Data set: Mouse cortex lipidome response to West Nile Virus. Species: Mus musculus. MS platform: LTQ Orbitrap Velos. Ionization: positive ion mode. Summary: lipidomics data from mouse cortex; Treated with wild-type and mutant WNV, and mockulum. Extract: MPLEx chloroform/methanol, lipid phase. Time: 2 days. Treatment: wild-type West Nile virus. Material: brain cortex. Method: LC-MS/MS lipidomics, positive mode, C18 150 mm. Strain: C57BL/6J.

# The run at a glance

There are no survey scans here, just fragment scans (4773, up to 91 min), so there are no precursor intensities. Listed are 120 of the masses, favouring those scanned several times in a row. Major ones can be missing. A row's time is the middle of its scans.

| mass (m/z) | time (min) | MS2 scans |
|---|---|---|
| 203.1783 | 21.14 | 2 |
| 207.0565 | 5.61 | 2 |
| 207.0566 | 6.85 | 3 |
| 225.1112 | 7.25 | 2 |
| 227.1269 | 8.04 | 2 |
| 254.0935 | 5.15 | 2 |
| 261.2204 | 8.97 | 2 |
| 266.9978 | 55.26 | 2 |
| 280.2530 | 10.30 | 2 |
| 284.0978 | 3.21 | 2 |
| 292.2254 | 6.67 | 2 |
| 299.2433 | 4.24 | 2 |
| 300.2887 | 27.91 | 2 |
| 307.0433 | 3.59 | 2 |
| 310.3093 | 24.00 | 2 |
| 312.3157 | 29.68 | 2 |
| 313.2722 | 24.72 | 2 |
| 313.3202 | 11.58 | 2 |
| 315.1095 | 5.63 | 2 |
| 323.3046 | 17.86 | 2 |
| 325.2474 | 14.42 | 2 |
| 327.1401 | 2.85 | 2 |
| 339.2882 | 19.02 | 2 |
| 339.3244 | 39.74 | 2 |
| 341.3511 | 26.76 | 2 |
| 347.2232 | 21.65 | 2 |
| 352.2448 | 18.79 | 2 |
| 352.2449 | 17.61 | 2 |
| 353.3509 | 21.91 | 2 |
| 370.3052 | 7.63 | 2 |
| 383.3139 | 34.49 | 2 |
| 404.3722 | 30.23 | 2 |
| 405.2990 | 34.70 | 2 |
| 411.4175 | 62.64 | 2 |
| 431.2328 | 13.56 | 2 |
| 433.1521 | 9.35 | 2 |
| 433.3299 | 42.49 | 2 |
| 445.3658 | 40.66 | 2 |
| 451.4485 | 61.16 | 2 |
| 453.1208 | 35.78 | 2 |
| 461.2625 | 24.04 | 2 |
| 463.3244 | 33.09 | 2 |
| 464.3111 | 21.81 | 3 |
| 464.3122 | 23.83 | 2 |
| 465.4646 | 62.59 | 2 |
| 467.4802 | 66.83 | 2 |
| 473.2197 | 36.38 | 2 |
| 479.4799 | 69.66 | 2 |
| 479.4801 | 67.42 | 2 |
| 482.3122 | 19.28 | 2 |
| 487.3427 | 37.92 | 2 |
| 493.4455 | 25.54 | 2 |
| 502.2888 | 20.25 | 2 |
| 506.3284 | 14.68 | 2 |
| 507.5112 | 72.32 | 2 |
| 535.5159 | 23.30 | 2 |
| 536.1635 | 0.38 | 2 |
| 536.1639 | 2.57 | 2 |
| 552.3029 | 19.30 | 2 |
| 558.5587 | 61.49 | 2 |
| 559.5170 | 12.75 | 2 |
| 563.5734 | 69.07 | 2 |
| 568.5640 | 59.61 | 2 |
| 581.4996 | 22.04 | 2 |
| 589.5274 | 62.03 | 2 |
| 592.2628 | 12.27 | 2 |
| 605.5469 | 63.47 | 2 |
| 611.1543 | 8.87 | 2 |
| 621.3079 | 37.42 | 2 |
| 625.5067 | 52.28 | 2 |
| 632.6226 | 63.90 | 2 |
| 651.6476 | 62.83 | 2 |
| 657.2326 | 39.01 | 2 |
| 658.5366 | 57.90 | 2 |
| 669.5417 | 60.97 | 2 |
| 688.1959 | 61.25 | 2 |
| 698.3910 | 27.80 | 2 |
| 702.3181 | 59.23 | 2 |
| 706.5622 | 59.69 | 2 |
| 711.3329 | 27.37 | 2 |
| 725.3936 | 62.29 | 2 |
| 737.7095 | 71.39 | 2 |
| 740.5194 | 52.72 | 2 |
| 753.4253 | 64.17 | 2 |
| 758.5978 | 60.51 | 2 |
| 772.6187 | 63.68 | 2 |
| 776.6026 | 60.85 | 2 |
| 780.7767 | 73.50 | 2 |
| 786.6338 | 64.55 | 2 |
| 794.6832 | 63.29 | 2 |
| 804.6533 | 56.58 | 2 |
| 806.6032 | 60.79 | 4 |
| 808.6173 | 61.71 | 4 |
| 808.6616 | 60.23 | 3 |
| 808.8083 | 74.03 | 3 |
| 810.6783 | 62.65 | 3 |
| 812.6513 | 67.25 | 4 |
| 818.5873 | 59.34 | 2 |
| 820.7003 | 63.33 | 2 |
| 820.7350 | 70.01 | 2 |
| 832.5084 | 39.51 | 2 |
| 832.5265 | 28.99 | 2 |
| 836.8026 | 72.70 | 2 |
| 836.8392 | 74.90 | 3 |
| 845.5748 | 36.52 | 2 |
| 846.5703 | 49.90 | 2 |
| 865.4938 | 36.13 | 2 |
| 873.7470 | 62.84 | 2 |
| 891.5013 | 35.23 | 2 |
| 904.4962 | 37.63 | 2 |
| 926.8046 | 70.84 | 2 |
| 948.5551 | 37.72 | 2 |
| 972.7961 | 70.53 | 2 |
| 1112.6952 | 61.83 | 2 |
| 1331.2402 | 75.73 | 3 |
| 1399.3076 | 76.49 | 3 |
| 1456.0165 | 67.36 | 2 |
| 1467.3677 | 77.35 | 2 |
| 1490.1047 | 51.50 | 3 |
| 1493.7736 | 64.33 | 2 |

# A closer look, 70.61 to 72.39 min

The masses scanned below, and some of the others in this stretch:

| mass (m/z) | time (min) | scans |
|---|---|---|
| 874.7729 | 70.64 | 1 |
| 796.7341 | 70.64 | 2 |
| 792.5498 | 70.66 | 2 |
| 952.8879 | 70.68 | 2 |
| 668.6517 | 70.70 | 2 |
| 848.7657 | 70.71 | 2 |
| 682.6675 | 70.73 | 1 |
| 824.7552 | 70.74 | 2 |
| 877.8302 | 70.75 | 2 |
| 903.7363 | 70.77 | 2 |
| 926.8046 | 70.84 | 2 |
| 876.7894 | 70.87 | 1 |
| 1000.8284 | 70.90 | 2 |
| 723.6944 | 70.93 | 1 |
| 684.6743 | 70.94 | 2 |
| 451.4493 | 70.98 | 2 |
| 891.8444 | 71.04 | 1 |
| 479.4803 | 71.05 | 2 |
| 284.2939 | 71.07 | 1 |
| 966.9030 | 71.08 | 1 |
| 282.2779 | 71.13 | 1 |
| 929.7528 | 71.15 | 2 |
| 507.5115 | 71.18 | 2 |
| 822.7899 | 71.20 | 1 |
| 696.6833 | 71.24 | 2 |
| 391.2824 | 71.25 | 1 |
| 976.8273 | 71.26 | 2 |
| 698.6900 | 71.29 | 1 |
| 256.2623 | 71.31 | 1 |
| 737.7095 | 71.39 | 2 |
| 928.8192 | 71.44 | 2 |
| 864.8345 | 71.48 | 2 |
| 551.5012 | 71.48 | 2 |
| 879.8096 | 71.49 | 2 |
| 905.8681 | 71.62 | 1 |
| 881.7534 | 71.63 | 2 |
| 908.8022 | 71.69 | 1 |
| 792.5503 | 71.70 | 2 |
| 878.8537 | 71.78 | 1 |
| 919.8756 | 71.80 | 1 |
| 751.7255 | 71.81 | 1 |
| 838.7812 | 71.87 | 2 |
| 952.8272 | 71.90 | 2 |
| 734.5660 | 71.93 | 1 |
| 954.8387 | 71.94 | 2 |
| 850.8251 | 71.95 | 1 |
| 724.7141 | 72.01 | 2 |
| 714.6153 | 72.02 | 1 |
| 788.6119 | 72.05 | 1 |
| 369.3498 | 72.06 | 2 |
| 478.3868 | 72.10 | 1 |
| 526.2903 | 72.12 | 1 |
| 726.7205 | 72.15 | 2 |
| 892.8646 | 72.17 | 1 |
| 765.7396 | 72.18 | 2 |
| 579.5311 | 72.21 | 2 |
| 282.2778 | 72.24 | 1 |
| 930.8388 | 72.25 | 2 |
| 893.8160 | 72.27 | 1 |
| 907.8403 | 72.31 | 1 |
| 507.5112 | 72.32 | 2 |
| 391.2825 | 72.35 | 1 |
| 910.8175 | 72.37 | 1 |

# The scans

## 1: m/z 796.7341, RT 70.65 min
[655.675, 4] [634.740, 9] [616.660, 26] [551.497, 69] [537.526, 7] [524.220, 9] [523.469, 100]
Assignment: C49H98NO6+; most likely C49H94O6 as [M+NH4]+. No structure assigned. (p = 1.00). Class: Glycerolipids.
Fragment ions:
523.469 C33H63O4+
655.675 C46H87O+

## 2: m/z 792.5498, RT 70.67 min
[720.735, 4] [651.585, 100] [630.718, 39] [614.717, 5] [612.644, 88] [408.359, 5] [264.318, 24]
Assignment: The ion is C45H79NO8P+. A better scan would help confirm this. Some main peaks are unassigned, so the spectrum may be mixed.

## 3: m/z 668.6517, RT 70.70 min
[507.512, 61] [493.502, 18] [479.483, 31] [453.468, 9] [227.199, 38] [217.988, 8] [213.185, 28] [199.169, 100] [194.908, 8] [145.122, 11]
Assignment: Ion formula probably C42H86NO4+. (p = 0.73).
Fragment ions:
145.122 C8H17O2+
199.169 C12H23O2+
213.185 C13H25O2+
227.199 C14H27O2+
479.483 C32H63O2+ (C10H23NO2 lost)
507.512 C34H67O2+ (C8H19NO2 lost)

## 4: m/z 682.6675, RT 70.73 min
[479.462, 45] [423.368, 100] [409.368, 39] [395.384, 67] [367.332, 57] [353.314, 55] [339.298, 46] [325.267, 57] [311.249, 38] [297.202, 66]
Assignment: Ion formula probably C43H88NO4+. Some main peaks are unassigned, so the spectrum may be mixed.

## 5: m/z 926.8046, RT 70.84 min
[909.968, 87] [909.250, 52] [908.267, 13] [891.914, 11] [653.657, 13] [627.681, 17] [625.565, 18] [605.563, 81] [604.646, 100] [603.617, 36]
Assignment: Ion formula probably C59H106NO6+. The selected precursor is its M+2 isotope peak.

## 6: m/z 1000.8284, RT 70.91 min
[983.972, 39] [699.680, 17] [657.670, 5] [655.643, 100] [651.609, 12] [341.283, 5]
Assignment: Ion formula probably C65H110NO6+. (p = 0.89).
Fragment ions:
341.283 C24H37O+
651.609 C45H79O2+
699.680 C51H87+

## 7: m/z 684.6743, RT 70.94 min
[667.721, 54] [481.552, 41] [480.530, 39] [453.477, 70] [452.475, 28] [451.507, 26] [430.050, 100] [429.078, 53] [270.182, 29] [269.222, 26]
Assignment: Likely siloxane background ion. A better scan would help confirm this. (p = 0.93)

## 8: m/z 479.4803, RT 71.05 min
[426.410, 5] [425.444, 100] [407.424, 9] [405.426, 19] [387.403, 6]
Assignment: Ion formula probably C32H63O2+. A better scan would help confirm this.

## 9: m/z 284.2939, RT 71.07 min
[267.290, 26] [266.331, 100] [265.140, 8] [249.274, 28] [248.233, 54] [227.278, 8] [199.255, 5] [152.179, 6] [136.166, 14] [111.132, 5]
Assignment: Ion formula probably C18H38NO+.

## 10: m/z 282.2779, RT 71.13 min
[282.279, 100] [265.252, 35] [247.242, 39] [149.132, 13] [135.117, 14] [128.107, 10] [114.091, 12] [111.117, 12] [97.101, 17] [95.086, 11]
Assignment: Tentatively the lipid FA 18:1 amide (C18H35NO, [M+H]+). (p = 0.53).
Fragment ions:
95.086 C7H11+ (C11H25NO lost)
97.101 C7H13+ (C11H23NO lost)
111.117 C8H15+ (C10H21NO lost)
114.091 C6H12NO+ (C12H24 lost)
128.107 C7H14NO+ (C11H22 lost)
135.117 C10H15+
149.132 C11H17+
247.242 C18H31+ (H2O + NH3 lost)
265.252 C18H33O+ (NH3 lost)
282.279 C18H36NO+ (precursor)

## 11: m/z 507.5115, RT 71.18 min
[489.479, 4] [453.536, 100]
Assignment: Ion formula probably C34H67O2+. A better scan would help confirm this. Some main peaks are unassigned, so the spectrum may be mixed.

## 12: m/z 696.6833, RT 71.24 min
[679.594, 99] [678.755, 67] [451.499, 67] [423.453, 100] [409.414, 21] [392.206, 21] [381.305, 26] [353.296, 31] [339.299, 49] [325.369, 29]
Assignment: Ion formula probably C44H90NO4+.

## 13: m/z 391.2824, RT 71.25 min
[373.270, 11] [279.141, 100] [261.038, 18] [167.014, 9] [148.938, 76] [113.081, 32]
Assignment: Ion formula probably C24H39O4+. A better scan would help confirm this. Some main peaks are unassigned, so the spectrum may be mixed.

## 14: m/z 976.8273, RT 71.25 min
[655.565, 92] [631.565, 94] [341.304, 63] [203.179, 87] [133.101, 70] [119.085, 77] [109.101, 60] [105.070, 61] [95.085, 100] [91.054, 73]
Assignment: Level 3: TG 60:8 | C63H106O6 | [M+NH4]+.
Fragment ions:
91.054 C7H7+
95.085 C7H11+
105.070 C8H9+
109.101 C8H13+
119.085 C9H11+
133.101 C10H13+
203.179 C15H23+
341.304 C21H41O3+
631.565 C41H75O4+
655.565 C43H75O4+

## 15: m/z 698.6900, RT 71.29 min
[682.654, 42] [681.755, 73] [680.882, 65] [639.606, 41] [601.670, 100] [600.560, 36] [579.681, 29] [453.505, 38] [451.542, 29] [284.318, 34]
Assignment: Ion formula probably C44H90NO4+. The selected precursor is its M+2 isotope peak.

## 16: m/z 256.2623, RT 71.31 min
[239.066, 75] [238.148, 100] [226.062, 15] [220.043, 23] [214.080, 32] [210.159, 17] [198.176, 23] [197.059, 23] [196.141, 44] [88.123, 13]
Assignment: Ion formula probably C16H34NO+.

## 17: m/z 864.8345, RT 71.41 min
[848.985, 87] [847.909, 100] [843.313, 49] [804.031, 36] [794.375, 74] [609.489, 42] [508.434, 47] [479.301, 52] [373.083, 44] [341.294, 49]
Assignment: Ion formula probably C55H110NO5+.

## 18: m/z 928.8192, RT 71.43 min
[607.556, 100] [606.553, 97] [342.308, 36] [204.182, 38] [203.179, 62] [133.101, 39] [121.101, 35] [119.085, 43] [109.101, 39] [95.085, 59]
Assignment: Ion formula probably C59H108NO6+. The selected precursor is its M+2 isotope peak. (p = 0.65)

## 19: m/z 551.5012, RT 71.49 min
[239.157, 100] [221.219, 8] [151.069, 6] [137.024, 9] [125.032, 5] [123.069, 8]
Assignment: The ion is C35H67O4+. A better scan would help confirm this.

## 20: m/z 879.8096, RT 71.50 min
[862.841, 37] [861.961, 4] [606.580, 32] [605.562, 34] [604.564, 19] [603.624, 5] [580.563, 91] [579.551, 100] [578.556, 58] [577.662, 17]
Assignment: Ion formula probably C54H107N2O6+. A better scan would help confirm this.

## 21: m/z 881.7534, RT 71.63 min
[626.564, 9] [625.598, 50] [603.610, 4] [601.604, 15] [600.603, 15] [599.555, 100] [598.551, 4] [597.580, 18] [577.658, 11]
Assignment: The ion is C55H102NaO6+. A better scan would help confirm this.

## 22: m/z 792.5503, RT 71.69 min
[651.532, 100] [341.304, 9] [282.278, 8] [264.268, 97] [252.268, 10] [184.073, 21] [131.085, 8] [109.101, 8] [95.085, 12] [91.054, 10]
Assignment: The ion is C45H79NO8P+. (p = 1.00). Class: Glycerophospholipids.
Fragment ions:
91.054 C7H7+
95.085 C7H11+
109.101 C8H13+
131.085 C10H11+
184.073 C5H15NO4P+
252.268 C17H34N+
264.268 C18H34N+
282.278 C18H36NO+
341.304 C21H41O3+

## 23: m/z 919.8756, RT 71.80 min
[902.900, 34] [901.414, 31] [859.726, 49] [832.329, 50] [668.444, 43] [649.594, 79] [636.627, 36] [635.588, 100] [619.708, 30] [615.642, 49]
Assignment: Ion formula probably C58H115N2O5+. A better scan would help confirm this.

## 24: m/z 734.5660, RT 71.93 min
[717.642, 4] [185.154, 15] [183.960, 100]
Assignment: Ion formula probably C40H81NO8P+. A better scan would help confirm this.

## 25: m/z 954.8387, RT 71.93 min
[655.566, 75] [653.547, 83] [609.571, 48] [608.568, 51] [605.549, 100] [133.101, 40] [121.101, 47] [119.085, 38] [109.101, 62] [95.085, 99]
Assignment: C61H112NO6+; most likely C61H108O6 as [M+NH4]+. No structure assigned. (p = 0.98). Class: Glycerolipids.
Fragment ions:
95.085 C7H11+
109.101 C8H13+
119.085 C9H11+
121.101 C9H13+
133.101 C10H13+
605.549 C39H73O4+
653.547 C43H73O4+
655.566 C43H75O4+

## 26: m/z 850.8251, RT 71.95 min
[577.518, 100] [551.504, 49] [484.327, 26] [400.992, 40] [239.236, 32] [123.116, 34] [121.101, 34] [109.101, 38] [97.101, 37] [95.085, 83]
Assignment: Low-mass fragments fit 123.116 C9H15+, 121.101 C9H13+, 109.101 C8H13+, 97.101 C7H13+, 95.085 C7H11+.

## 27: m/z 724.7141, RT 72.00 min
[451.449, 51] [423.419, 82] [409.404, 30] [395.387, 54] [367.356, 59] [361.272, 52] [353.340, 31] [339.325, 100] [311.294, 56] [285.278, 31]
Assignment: Tentatively 2-hexadecanoyloxytetradecyl hexadecanoate, CCCCCCCCCCCCCCCC(=O)OCC(CCCCCCCCCCCC)OC(=O)CCCCCCCCCCCCCCC or a related isomer (C46H90O4, [M+NH4]+). (p = 0.51).
Fragment ions:
285.278 C18H37O2+
311.294 C20H39O2+
339.325 C22H43O2+
353.340 C23H45O2+
367.356 C24H47O2+
395.387 C26H51O2+
409.404 C27H53O2+
423.419 C28H55O2+
451.449 C30H59O2+

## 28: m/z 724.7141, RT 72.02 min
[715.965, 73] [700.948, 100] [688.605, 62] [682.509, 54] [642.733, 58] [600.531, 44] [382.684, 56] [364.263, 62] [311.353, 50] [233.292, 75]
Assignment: Ion formula probably C46H94NO4+. A better scan would help confirm this.

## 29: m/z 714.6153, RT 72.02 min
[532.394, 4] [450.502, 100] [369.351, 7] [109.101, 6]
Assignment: Ion formula probably C49H80NO2+. A better scan would help confirm this. (p = 0.70).
Fragment ions:
109.101 C8H13+
369.351 C27H45+
450.502 C31H64N+

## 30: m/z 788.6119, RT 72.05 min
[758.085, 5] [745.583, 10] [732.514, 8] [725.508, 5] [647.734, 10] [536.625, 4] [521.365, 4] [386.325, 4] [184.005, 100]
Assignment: Ion formula probably C44H87NO8P+.

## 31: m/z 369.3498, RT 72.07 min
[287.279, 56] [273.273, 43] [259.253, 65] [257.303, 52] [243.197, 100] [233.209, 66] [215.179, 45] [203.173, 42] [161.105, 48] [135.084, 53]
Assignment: The ion is C27H45+. A better scan would help confirm this. Some main peaks are unassigned, so the spectrum may be mixed.

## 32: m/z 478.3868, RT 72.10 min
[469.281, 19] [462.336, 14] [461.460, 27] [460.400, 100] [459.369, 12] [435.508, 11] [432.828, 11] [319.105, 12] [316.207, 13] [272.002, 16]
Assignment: Ion formula probably C29H52NO4+. A better scan would help confirm this.

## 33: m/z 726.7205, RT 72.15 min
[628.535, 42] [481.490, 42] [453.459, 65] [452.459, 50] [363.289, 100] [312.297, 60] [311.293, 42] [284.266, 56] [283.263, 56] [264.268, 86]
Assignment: No confident match or formula.

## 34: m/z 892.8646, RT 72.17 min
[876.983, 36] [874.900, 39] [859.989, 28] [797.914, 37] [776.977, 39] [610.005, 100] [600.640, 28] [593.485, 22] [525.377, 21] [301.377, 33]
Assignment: Ion formula probably C57H114NO5+. A better scan would help confirm this.

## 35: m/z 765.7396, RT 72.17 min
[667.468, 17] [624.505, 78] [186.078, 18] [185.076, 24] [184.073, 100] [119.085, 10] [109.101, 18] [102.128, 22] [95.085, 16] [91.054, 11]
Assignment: Low-mass fragments fit 119.085 C9H11+, 109.101 C8H13+, 102.128 C6H16N+, 95.085 C7H11+, 91.054 C7H7+.

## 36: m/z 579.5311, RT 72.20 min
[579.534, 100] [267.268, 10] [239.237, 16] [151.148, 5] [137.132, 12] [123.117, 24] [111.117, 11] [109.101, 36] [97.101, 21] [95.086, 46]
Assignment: Ion formula probably C37H71O4+.
Fragment ions:
95.086 C7H11+
97.101 C7H13+
109.101 C8H13+
111.117 C8H15+
123.117 C9H15+
137.132 C10H17+
151.148 C11H19+
239.237 C16H31O+
267.268 C18H35O+
579.534 C37H71O4+ (precursor)

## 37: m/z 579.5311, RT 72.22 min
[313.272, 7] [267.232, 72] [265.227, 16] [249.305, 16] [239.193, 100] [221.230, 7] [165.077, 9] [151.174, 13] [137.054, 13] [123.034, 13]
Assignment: The ion is C37H71O4+. A better scan would help confirm this.

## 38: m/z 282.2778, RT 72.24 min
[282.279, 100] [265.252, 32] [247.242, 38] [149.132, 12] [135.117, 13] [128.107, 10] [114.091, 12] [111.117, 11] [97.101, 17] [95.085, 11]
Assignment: Tentatively the lipid FA 18:1 amide (C18H35NO, [M+H]+). (p = 0.53).
Fragment ions:
95.085 C7H11+ (C11H25NO lost)
97.101 C7H13+ (C11H23NO lost)
111.117 C8H15+ (C10H21NO lost)
114.091 C6H12NO+ (C12H24 lost)
128.107 C7H14NO+ (C11H22 lost)
135.117 C10H15+
149.132 C11H17+
247.242 C18H31+ (H2O + NH3 lost)
265.252 C18H33O+ (NH3 lost)
282.279 C18H36NO+ (precursor)

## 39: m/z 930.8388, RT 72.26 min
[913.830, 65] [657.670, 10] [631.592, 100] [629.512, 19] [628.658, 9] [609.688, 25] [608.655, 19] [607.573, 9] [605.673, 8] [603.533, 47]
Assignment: Ion formula probably C59H110NO6+. The selected precursor is its M+2 isotope peak.

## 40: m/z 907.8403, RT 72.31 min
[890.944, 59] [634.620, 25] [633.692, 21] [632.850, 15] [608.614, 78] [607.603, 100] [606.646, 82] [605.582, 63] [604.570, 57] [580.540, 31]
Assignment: Ion formula probably C56H111N2O6+. Another ion of the same compound would help confirm this.

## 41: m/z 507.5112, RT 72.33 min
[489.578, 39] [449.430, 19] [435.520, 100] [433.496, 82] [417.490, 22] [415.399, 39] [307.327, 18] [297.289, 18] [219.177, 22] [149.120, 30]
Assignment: Ion formula probably C34H67O2+. A better scan would help confirm this.

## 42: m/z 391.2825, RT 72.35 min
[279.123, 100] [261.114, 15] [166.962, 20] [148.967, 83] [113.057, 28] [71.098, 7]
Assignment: Ion formula probably C24H39O4+. A better scan would help confirm this. Some main peaks are unassigned, so the spectrum may be mixed.

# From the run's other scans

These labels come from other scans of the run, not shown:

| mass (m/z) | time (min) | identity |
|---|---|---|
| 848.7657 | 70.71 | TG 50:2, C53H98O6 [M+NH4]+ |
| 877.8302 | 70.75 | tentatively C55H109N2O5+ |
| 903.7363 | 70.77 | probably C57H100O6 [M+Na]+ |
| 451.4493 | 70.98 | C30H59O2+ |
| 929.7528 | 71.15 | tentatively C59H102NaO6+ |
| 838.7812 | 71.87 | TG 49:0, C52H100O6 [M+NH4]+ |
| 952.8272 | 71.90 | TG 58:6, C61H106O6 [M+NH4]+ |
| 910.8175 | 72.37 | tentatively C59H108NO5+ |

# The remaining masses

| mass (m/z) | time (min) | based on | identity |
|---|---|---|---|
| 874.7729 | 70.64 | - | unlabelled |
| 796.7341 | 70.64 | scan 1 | probably C49H94O6 [M+NH4]+ |
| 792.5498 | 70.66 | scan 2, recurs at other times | probably C45H79NO8P+ (the spectrum may be mixed) (perhaps background, or a peak's tail) |
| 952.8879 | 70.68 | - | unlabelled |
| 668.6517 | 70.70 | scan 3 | tentatively C42H86NO4+ |
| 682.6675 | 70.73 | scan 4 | tentatively C43H88NO4+ (the spectrum may be mixed) |
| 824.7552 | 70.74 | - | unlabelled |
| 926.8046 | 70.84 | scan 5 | perhaps an isotope peak of C59H106NO6+ |
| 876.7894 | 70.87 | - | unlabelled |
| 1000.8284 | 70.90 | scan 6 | tentatively C65H110NO6+ |
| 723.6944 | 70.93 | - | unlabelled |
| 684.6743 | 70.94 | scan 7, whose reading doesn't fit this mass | unlabelled |
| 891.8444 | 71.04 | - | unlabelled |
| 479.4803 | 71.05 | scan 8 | tentatively C32H63O2+ |
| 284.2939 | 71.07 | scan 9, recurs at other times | tentatively C18H38NO+ (perhaps background, or a peak's tail) |
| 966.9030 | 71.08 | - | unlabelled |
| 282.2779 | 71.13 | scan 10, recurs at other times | tentatively FA 18:1 amide, C18H35NO [M+H]+, usually a lab contaminant (perhaps background, or a peak's tail) |
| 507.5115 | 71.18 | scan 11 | tentatively C34H67O2+ (the spectrum may be mixed) |
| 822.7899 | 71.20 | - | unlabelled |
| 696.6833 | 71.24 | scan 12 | tentatively C44H90NO4+ |
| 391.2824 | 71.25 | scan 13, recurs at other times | tentatively C24H39O4+ (the spectrum may be mixed) (perhaps background, or a peak's tail) |
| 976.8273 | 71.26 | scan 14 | TG 60:8, C63H106O6 [M+NH4]+ |
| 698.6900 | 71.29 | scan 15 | perhaps an isotope peak of C44H90NO4+ |
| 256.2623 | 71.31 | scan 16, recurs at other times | tentatively C16H34NO+ (perhaps background, or a peak's tail) |
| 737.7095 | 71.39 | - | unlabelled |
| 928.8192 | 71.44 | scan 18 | perhaps an isotope peak of C59H108NO6+ |
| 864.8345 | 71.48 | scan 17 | tentatively C55H110NO5+ |
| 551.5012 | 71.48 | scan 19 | probably C35H67O4+ |
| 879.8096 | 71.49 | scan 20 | tentatively C54H107N2O6+ |
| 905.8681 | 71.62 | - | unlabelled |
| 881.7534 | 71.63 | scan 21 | probably C55H102NaO6+ |
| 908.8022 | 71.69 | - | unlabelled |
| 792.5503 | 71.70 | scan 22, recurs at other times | C45H79NO8P+ (perhaps background, or a peak's tail) |
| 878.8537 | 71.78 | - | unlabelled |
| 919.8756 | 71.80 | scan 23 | tentatively C58H115N2O5+ |
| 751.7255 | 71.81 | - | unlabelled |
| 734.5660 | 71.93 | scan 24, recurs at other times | tentatively C40H81NO8P+ (perhaps background, or a peak's tail) |
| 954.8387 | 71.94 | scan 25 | probably C61H108O6 [M+NH4]+ |
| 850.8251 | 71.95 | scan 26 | unlabelled |
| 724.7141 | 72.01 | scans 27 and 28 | tentatively 2-hexadecanoyloxytetradecyl hexadecanoate or an isomer, C46H90O4 [M+NH4]+ |
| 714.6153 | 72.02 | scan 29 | tentatively C49H80NO2+ |
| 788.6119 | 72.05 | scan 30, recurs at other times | tentatively C44H87NO8P+ (perhaps background, or a peak's tail) |
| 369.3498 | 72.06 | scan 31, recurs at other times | probably C27H45+ (the spectrum may be mixed) (perhaps background, or a peak's tail) |
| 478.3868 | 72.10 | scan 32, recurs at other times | tentatively C29H52NO4+ (perhaps background, or a peak's tail) |
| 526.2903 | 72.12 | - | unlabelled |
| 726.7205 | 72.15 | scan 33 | unlabelled |
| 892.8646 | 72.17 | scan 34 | tentatively C57H114NO5+ |
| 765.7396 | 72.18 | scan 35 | unlabelled |
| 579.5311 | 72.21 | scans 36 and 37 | tentatively C37H71O4+ |
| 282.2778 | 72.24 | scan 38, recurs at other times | tentatively FA 18:1 amide, C18H35NO [M+H]+, usually a lab contaminant (perhaps background, or a peak's tail) |
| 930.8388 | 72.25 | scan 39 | perhaps an isotope peak of C59H110NO6+ |
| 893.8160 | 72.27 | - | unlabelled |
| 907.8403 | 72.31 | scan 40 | tentatively C56H111N2O6+ |
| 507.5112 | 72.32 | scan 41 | tentatively C34H67O2+ |
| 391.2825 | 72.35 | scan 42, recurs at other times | tentatively C24H39O4+ (the spectrum may be mixed) (perhaps background, or a peak's tail) |